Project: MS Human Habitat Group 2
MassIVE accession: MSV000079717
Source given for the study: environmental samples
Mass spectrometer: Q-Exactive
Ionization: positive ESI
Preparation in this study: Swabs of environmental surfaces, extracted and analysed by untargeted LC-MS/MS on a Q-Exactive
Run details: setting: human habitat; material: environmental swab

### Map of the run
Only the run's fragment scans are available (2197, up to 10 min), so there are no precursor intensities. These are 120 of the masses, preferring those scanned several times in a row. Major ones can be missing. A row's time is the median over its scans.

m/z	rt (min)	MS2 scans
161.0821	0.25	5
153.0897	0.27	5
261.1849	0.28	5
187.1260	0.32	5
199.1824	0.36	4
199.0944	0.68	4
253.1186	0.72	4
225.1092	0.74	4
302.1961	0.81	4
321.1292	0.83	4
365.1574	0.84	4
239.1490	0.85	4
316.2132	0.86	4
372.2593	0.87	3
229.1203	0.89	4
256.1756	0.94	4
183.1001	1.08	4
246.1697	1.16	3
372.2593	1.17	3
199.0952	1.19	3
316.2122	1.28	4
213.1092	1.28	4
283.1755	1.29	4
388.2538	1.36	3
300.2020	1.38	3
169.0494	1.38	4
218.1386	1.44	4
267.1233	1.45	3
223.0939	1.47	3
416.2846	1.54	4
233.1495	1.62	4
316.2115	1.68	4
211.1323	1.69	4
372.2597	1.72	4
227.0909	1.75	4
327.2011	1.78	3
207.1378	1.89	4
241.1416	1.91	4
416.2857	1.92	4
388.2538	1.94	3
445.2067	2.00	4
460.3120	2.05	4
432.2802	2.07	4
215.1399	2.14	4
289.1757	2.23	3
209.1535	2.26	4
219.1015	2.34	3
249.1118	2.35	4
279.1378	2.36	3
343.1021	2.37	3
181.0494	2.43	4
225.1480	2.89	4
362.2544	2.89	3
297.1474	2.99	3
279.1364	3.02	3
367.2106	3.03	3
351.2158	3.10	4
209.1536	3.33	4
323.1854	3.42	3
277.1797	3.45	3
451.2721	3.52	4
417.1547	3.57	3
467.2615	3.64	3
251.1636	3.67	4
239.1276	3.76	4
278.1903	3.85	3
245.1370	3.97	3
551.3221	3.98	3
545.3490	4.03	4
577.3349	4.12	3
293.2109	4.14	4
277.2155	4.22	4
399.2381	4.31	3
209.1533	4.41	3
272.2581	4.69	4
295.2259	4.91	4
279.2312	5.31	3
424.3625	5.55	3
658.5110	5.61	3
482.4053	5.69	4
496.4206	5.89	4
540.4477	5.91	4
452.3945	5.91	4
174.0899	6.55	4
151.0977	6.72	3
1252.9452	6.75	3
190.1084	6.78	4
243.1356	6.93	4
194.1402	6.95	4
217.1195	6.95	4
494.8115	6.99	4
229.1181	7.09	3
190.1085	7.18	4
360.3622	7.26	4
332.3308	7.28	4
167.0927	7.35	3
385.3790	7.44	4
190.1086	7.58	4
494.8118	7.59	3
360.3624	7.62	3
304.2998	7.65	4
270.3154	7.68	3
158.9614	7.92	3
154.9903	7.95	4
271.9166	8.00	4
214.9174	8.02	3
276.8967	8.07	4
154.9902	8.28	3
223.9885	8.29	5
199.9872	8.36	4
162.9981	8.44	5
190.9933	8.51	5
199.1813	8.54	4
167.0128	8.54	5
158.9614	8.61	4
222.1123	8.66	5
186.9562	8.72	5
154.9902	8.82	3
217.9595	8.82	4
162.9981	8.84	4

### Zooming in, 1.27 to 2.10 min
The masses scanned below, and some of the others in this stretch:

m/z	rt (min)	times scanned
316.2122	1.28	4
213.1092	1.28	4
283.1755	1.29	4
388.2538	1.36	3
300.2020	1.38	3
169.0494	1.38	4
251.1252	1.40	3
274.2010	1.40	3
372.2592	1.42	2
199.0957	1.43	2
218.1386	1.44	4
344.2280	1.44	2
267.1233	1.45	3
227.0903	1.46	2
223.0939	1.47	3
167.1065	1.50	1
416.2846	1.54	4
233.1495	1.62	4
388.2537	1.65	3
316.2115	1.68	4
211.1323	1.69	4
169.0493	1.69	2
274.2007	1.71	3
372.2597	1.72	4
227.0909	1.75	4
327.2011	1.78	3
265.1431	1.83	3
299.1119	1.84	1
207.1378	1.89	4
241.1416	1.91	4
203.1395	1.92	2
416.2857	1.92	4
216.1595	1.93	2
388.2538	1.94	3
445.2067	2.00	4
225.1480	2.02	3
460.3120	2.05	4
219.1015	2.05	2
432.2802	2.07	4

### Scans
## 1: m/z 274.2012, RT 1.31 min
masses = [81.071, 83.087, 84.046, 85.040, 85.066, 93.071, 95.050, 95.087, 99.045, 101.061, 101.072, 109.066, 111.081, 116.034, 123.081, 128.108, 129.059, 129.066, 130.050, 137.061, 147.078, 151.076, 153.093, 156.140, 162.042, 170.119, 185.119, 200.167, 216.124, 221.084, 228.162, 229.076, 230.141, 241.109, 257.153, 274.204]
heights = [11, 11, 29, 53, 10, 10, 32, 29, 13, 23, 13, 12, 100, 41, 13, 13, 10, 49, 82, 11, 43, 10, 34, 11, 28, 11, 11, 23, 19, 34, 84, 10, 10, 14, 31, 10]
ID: Ion formula probably C14H28NO4+. This scan alone may not settle the call.

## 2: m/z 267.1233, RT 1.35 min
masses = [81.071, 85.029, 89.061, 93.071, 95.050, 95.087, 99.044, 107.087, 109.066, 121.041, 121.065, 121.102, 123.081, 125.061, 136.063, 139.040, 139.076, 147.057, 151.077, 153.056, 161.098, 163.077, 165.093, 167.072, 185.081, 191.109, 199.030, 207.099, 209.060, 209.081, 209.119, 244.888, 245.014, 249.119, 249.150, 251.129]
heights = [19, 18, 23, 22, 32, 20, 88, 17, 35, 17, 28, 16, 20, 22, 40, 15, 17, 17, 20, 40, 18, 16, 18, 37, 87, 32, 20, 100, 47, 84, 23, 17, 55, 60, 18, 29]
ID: Neutral losses: C6H10O4 to 121.065. By mass alone: 121.065 C8H9O+, 99.044 C5H7O2+.

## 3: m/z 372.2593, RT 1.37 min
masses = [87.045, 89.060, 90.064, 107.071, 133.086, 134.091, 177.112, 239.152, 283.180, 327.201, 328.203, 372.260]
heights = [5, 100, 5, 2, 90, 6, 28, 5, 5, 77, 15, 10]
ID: Likely formula C16H34O8 ([M+NH4]+, ion C16H38NO8+). Confidence 0.94. Likely class: Organooxygen compounds.
Peaks: m/z 89.060 C4H9O2+ | m/z 133.086 C6H13O3+ | m/z 177.112 C8H17O4+ | m/z 327.201 C14H31O8+ loss of C2H7N | m/z 372.260 C16H38NO8+ precursor
Possible structures for C16H34O8 [M+NH4]+ (probability): CCOCCOCCOCCOCCOCCOCCOCCO 0.20 | not listed 0.80

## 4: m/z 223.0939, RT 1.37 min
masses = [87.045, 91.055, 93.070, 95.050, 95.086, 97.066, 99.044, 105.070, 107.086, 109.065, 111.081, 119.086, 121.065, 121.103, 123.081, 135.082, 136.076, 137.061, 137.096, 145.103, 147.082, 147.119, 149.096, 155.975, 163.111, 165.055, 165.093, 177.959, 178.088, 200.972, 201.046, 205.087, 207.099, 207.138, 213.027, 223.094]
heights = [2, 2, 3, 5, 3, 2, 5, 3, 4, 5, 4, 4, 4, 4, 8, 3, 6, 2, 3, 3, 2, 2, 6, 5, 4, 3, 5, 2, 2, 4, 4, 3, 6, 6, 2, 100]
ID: Likely formula C10H16O4 ([M+Na]+, ion C10H16NaO4+).

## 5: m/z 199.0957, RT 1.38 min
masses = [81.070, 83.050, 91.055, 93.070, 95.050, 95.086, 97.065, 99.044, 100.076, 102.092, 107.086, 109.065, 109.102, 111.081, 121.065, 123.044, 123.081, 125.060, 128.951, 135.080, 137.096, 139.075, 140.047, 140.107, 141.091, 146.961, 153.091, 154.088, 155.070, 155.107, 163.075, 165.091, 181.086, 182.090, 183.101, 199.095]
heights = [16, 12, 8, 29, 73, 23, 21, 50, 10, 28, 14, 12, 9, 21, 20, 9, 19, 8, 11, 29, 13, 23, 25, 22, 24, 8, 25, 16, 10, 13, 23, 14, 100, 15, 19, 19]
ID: Likely formula C10H14O4 ([M+H]+, ion C10H15O4+). Confidence 0.82.
Peaks: m/z 81.070 C6H9+ loss of C4H6O4 | m/z 83.050 C5H7O+ loss of C5H8O3 | m/z 91.055 C7H7+ loss of C3H8O4 | m/z 93.070 C7H9+ loss of C3H6O4 | m/z 95.050 C6H7O+ loss of C4H8O3 | m/z 95.086 C7H11+ loss of C3H4O4 | m/z 97.065 C6H9O+ loss of C4H6O3 | m/z 99.044 C5H7O2+ loss of C5H8O2 | m/z 107.086 C8H11+ loss of C2H4O4 | m/z 109.065 C7H9O+ loss of C3H6O3 | m/z 109.102 C8H13+ loss of C2H2O4 | m/z 111.081 C7H11O+ loss of C3H4O3 | m/z 121.065 C8H9O+ loss of C2H6O3 | m/z 123.044 C7H7O2+ loss of C3H8O2 | m/z 125.060 C7H9O2+ loss of C3H6O2 | m/z 135.080 C9H11O+ loss of CH2O2 + H2O | m/z 137.096 C9H13O+ loss of CH2O3 | m/z 139.075 C8H11O2+ loss of C2H4O2 | m/z 140.047 C7H8O3+• | m/z 141.091 C8H13O2+ loss of C2H2O2 | m/z 153.091 C9H13O2+ loss of CH2O2 | m/z 155.070 C8H11O3+ loss of C2H4O | m/z 155.107 C9H15O2+ loss of CO2 | m/z 163.075 C10H11O2+ loss of 2 H2O | m/z 181.086 C10H13O3+ loss of H2O | m/z 199.095 C10H15O4+ precursor

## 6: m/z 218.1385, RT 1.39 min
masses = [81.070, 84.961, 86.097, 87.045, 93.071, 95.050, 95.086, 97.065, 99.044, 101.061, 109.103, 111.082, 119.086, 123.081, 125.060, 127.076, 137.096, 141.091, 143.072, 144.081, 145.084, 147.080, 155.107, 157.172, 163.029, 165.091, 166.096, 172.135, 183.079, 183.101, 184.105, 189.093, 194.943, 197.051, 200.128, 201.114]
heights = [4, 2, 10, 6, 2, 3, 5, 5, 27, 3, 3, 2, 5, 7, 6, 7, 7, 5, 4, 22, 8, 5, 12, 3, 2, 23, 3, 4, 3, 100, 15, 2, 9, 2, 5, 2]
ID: Elutes with scan 4, and together they fit one molecule, C10H16O4, as [M+Na]+ there and [M+NH4]+ here. The ion is then C10H20NO4+.
Peaks: m/z 87.045 C4H7O2+ loss of C6H13NO2 | m/z 95.086 C7H11+ loss of C3H9NO4 | m/z 97.065 C6H9O+ loss of C4H11NO3 | m/z 99.044 C5H7O2+ loss of C5H13NO2 | m/z 119.086 C9H11+ | m/z 125.060 C7H9O2+ | m/z 127.076 C7H11O2+ loss of C3H9NO2 | m/z 137.096 C9H13O+ | m/z 141.091 C8H13O2+ loss of C2H7NO2 | m/z 147.080 C10H11O+ | m/z 155.107 C9H15O2+ loss of CH5NO2 | m/z 165.091 C10H13O2+ loss of 2 H2O + NH3 | m/z 183.101 C10H15O3+ loss of H2O + NH3 | m/z 200.128 C10H18NO3+ loss of H2O

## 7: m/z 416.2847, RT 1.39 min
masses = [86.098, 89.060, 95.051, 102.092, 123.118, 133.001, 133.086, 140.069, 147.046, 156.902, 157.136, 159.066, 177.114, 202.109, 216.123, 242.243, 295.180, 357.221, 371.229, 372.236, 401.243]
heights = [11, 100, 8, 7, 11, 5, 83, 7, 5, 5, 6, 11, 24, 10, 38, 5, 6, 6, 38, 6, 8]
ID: Ion formula probably C18H42NO9+. Confidence 0.84. Likely class: Organooxygen compounds.
Peaks: m/z 89.060 C4H9O2+ | m/z 123.118 C9H15+ | m/z 133.086 C6H13O3+ | m/z 177.114 C11H15NO+• | m/z 216.123 C10H18NO4+ | m/z 371.229 C16H35O9+ loss of C2H7N

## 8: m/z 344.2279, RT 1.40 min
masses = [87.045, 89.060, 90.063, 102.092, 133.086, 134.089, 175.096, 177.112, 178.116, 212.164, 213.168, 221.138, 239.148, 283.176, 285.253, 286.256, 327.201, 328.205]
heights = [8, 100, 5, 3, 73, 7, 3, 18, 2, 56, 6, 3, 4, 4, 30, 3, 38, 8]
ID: The ion is C14H34NO8+. Confidence 1.00. Likely class: Organooxygen compounds.
Peaks: m/z 87.045 C4H7O2+ | m/z 89.060 C4H9O2+ | m/z 133.086 C6H13O3+ | m/z 177.112 C8H17O4+ | m/z 212.164 C12H22NO2+ | m/z 327.201 C14H31O8+ loss of NH3

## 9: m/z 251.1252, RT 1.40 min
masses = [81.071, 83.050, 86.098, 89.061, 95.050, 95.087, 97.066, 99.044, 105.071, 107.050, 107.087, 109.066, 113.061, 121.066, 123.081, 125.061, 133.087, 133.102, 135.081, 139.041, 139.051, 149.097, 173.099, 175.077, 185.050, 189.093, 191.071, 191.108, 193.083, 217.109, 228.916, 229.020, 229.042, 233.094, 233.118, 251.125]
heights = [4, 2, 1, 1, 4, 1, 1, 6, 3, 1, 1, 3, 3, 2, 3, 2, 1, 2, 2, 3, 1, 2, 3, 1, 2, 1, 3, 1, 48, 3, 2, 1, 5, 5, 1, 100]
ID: The ion is C12H20NaO4+. Confidence 0.91.
Peaks: m/z 99.044 C5H7O2+ loss of C7H13NaO2 | m/z 105.071 C8H9+ | m/z 193.083 C9H14NaO3+ loss of C3H6O | m/z 251.125 C12H20NaO4+ precursor

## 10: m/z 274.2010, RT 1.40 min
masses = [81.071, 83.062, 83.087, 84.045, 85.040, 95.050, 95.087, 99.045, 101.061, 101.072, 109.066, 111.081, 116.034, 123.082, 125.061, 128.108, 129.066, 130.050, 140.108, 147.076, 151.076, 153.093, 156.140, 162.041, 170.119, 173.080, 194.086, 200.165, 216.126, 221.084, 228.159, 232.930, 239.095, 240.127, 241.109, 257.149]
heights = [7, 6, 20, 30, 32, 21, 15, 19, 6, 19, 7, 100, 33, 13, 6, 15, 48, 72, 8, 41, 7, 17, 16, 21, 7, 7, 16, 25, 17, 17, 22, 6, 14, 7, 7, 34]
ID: Ion formula probably C14H28NO4+. This scan alone may not settle the call.

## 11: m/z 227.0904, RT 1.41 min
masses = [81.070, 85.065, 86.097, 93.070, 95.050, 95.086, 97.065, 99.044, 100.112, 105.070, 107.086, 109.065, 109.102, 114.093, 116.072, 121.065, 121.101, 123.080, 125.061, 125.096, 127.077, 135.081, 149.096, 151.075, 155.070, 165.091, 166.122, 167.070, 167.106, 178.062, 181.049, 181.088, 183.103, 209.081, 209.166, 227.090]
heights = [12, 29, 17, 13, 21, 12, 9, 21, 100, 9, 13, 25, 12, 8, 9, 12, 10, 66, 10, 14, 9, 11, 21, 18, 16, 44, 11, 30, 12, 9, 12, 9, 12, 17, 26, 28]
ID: Neutral losses: H2O to 209.081, C2H6O to 181.049, C2H4O2 to 167.070, C5H8O4 to 95.050. By mass alone: 155.070 C8H11O3+, 149.096 C10H13O+, 135.081 C9H11O+, 121.101 C9H13+, 121.065 C8H9O+, 109.102 C8H13+, 109.065 C7H9O+, 107.086 C8H11+, 105.070 C8H9+, 99.044 C5H7O2+, 97.065 C6H9O+, 95.086 C7H11+, 95.050 C6H7O+, 93.070 C7H9+, 85.065 C5H9O+, 81.070 C6H9+.

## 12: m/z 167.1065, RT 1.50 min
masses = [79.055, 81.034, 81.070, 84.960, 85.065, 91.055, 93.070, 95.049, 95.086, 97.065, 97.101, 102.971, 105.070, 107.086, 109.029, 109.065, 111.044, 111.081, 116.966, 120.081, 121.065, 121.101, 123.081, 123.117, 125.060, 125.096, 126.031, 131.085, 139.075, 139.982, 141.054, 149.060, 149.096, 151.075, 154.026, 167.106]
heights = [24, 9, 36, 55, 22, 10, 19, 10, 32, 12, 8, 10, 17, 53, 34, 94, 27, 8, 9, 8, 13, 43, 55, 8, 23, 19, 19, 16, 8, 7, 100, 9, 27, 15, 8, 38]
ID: Likely formula C10H14O2 ([M+H]+, ion C10H15O2+). Confidence 0.86.
Peaks: m/z 79.055 C6H7+ loss of C4H8O2 | m/z 81.034 C5H5O+ loss of C5H10O | m/z 81.070 C6H9+ loss of C4H6O2 | m/z 85.065 C5H9O+ loss of C5H6O | m/z 91.055 C7H7+ loss of C3H8O2 | m/z 93.070 C7H9+ loss of C3H6O2 | m/z 95.049 C6H7O+ loss of C4H8O | m/z 95.086 C7H11+ loss of C3H4O2 | m/z 97.065 C6H9O+ loss of C4H6O | m/z 97.101 C7H13+ loss of C3H2O2 | m/z 105.070 C8H9+ loss of C2H6O2 | m/z 107.086 C8H11+ loss of C2H4O2 | m/z 109.029 C6H5O2+ loss of C4H10 | m/z 109.065 C7H9O+ loss of C3H6O | m/z 111.044 C6H7O2+ loss of C4H8 | m/z 111.081 C7H11O+ loss of C3H4O | m/z 121.065 C8H9O+ loss of C2H6O | m/z 121.101 C9H13+ loss of CH2O2 | m/z 123.117 C9H15+ loss of CO2 | m/z 125.060 C7H9O2+ loss of C3H6 | m/z 131.085 C10H11+ loss of 2 H2O | m/z 139.075 C8H11O2+ loss of C2H4 | m/z 149.096 C10H13O+ loss of H2O | m/z 151.075 C9H11O2+ loss of CH4 | m/z 167.106 C10H15O2+ precursor

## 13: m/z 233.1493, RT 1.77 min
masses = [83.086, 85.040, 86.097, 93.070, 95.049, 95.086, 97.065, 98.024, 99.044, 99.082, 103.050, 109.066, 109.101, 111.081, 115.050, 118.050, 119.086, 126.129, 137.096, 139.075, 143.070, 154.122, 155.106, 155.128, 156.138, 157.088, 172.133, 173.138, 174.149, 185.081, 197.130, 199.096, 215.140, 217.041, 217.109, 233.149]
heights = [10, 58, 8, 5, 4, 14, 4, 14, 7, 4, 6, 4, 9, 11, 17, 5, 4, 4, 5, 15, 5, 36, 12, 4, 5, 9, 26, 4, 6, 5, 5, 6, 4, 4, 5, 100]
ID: The ion is C10H21N2O4+. Confidence 0.99.
Peaks: m/z 83.086 C6H11+ loss of C4H10N2O4 | m/z 85.040 C3H5N2O+ loss of C7H16O3 | m/z 86.097 C5H12N+ loss of C5H9NO4 | m/z 93.070 C7H9+ | m/z 95.049 C6H7O+ | m/z 95.086 C7H11+ loss of C3H10N2O4 | m/z 97.065 C6H9O+ loss of C4H12N2O3 | m/z 98.024 C4H4NO2+ | m/z 99.044 C5H7O2+ loss of C5H14N2O2 | m/z 103.050 C3H7N2O2+ loss of C7H14O2 | m/z 109.101 C8H13+ loss of C2H8N2O4 | m/z 111.081 C7H11O+ loss of C3H10N2O3 | m/z 115.050 C4H7N2O2+ loss of C6H14O2 | m/z 118.050 C4H8NO3+ loss of C6H13NO | m/z 119.086 C9H11+ | m/z 137.096 C9H13O+ | m/z 139.075 C8H11O2+ | m/z 143.070 C7H11O3+ loss of C3H10N2O | m/z 154.122 C9H16NO+ loss of CH5NO3 | m/z 155.106 C9H15O2+ loss of CH6N2O2 | m/z 156.138 C9H18NO+ loss of CH3NO3 | m/z 172.133 C9H18NO2+ loss of CH3NO2 | m/z 174.149 C9H20NO2+ loss of CHNO2 | m/z 215.140 C10H19N2O3+ loss of H2O | m/z 233.149 C10H21N2O4+ precursor

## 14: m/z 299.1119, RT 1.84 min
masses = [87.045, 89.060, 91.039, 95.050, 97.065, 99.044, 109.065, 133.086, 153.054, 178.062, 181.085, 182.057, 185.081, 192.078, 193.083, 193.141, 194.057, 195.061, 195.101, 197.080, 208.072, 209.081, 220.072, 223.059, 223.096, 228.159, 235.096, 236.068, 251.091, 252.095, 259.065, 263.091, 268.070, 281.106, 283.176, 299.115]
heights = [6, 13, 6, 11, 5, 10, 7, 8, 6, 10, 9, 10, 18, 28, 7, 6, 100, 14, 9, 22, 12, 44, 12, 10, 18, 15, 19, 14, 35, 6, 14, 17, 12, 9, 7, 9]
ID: The ion is C14H19O7+. Confidence 0.98.
Peaks: m/z 87.045 C4H7O2+ | m/z 89.060 C4H9O2+ | m/z 91.039 C3H7O3+ | m/z 95.050 C6H7O+ | m/z 97.065 C6H9O+ | m/z 99.044 C5H7O2+ | m/z 109.065 C7H9O+ loss of C7H10O6 | m/z 133.086 C6H13O3+ loss of C8H6O4 | m/z 153.054 C8H9O3+ loss of C6H10O4 | m/z 181.085 C10H13O3+ loss of C4H6O4 | m/z 185.081 C9H13O4+ loss of C5H6O3 | m/z 192.078 C11H12O3+• | m/z 194.057 C10H10O4+• | m/z 195.101 C11H15O3+ loss of C3H4O4 | m/z 197.080 C10H13O4+ loss of C4H6O3 | m/z 208.072 C11H12O4+• | m/z 209.081 C11H13O4+ loss of C3H6O3 | m/z 220.072 C12H12O4+• | m/z 223.096 C12H15O4+ loss of C2H4O3 | m/z 235.096 C13H15O4+ loss of CH2O2 + H2O | m/z 236.068 C12H12O5+• | m/z 251.091 C13H15O5+ loss of CH4O2 | m/z 263.091 C14H15O5+ loss of 2 H2O | m/z 299.115 C14H19O7+ precursor

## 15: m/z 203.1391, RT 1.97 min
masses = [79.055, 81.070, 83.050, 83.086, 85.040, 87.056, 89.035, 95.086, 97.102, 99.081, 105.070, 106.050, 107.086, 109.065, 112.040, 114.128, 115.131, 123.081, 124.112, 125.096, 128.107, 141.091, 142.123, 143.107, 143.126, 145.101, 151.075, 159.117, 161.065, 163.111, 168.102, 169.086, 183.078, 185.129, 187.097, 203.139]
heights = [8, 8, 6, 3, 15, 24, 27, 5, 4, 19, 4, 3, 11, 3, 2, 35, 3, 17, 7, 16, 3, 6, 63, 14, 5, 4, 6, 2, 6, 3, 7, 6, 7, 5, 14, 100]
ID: The ion is C9H19N2O3+. Confidence 0.99.
Peaks: m/z 79.055 C6H7+ | m/z 81.070 C6H9+ loss of C3H10N2O3 | m/z 83.050 C5H7O+ loss of C4H12N2O2 | m/z 83.086 C6H11+ loss of C3H8N2O3 | m/z 85.040 C3H5N2O+ loss of C6H14O2 | m/z 87.056 C3H7N2O+ loss of C6H12O2 | m/z 89.035 C2H5N2O2+ loss of C7H14O | m/z 95.086 C7H11+ loss of C2H8N2O3 | m/z 97.102 C7H13+ loss of C2H6N2O3 | m/z 99.081 C6H11O+ loss of C3H8N2O2 | m/z 105.070 C8H9+ | m/z 106.050 C3H8NO3+ loss of C6H11N | m/z 107.086 C8H11+ | m/z 109.065 C7H9O+ | m/z 114.128 C7H16N+ loss of C2H3NO3 | m/z 124.112 C8H14N+ loss of CH5NO3 | m/z 128.107 C7H14NO+ loss of C2H5NO2 | m/z 141.091 C8H13O2+ loss of CH6N2O | m/z 142.123 C8H16NO+ loss of CH3NO2 | m/z 143.107 C8H15O2+ loss of CH4N2O | m/z 168.102 C9H14NO2+ loss of H2O + NH3 | m/z 185.129 C9H17N2O2+ loss of H2O | m/z 203.139 C9H19N2O3+ precursor

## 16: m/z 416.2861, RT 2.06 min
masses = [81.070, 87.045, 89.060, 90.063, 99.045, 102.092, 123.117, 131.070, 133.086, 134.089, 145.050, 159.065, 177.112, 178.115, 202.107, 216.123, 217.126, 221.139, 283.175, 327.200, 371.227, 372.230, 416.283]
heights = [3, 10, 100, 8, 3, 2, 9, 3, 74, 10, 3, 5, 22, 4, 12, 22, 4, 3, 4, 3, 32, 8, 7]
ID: Ion formula probably C18H42NO9+. Confidence 0.84. Likely class: Organooxygen compounds.
Peaks: m/z 87.045 C4H7O2+ | m/z 89.060 C4H9O2+ | m/z 123.117 C9H15+ | m/z 133.086 C6H13O3+ | m/z 159.065 C7H11O4+ | m/z 177.112 C8H17O4+ | m/z 202.107 C9H16NO4+ | m/z 216.123 C10H18NO4+ | m/z 283.175 C12H27O7+ loss of C6H15NO2 | m/z 371.227 C16H35O9+ loss of C2H7N | m/z 416.283 C18H42NO9+ precursor

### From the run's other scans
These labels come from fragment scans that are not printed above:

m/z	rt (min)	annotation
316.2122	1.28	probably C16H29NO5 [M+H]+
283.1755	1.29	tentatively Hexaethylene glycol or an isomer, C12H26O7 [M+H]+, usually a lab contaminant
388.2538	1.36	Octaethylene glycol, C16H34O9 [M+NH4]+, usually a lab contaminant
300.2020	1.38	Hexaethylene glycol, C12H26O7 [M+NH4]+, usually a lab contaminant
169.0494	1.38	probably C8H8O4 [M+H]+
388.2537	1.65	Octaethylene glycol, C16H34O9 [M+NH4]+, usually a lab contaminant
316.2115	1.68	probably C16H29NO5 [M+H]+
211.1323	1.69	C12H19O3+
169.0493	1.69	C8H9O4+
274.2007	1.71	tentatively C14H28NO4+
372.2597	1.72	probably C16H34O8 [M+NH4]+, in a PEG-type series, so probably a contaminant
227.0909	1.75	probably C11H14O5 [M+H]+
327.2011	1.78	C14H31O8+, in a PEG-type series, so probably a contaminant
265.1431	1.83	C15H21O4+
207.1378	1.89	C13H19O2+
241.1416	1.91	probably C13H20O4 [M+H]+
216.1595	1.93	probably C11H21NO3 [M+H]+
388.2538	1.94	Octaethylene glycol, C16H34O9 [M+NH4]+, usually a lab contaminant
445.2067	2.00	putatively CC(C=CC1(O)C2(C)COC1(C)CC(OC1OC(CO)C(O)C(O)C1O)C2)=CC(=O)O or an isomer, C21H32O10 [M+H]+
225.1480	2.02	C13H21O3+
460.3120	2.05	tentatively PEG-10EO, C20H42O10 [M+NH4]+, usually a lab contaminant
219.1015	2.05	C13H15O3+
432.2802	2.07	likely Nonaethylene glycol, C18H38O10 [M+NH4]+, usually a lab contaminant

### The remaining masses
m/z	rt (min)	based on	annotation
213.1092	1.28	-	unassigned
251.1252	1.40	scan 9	C12H20NaO4+
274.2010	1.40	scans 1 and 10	tentatively C14H28NO4+
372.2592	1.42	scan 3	probably C16H34O8 [M+NH4]+, in a PEG-type series, so probably a contaminant
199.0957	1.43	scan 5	probably C10H14O4 [M+H]+
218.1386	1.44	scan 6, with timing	probably [M+NH4]+ of the molecule that gives 223.0939 (C10H16O4)
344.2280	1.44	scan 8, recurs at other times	C14H34NO8+ (perhaps background, or a peak's tail)
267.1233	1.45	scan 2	unassigned
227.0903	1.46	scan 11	unassigned
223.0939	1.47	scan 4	probably C10H16O4 [M+Na]+
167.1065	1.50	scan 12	probably C10H14O2 [M+H]+
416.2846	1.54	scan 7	tentatively C18H42NO9+, in a PEG-type series, so probably a contaminant
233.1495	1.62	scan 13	C10H21N2O4+
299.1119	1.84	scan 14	C14H19O7+
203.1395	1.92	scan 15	C9H19N2O3+
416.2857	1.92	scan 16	tentatively C18H42NO9+, in a PEG-type series, so probably a contaminant

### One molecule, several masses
- At 1.47 min, 2 masses probably come from one molecule, C10H16O4: 223.0939 [M+Na]+ and 218.1386 [M+NH4]+.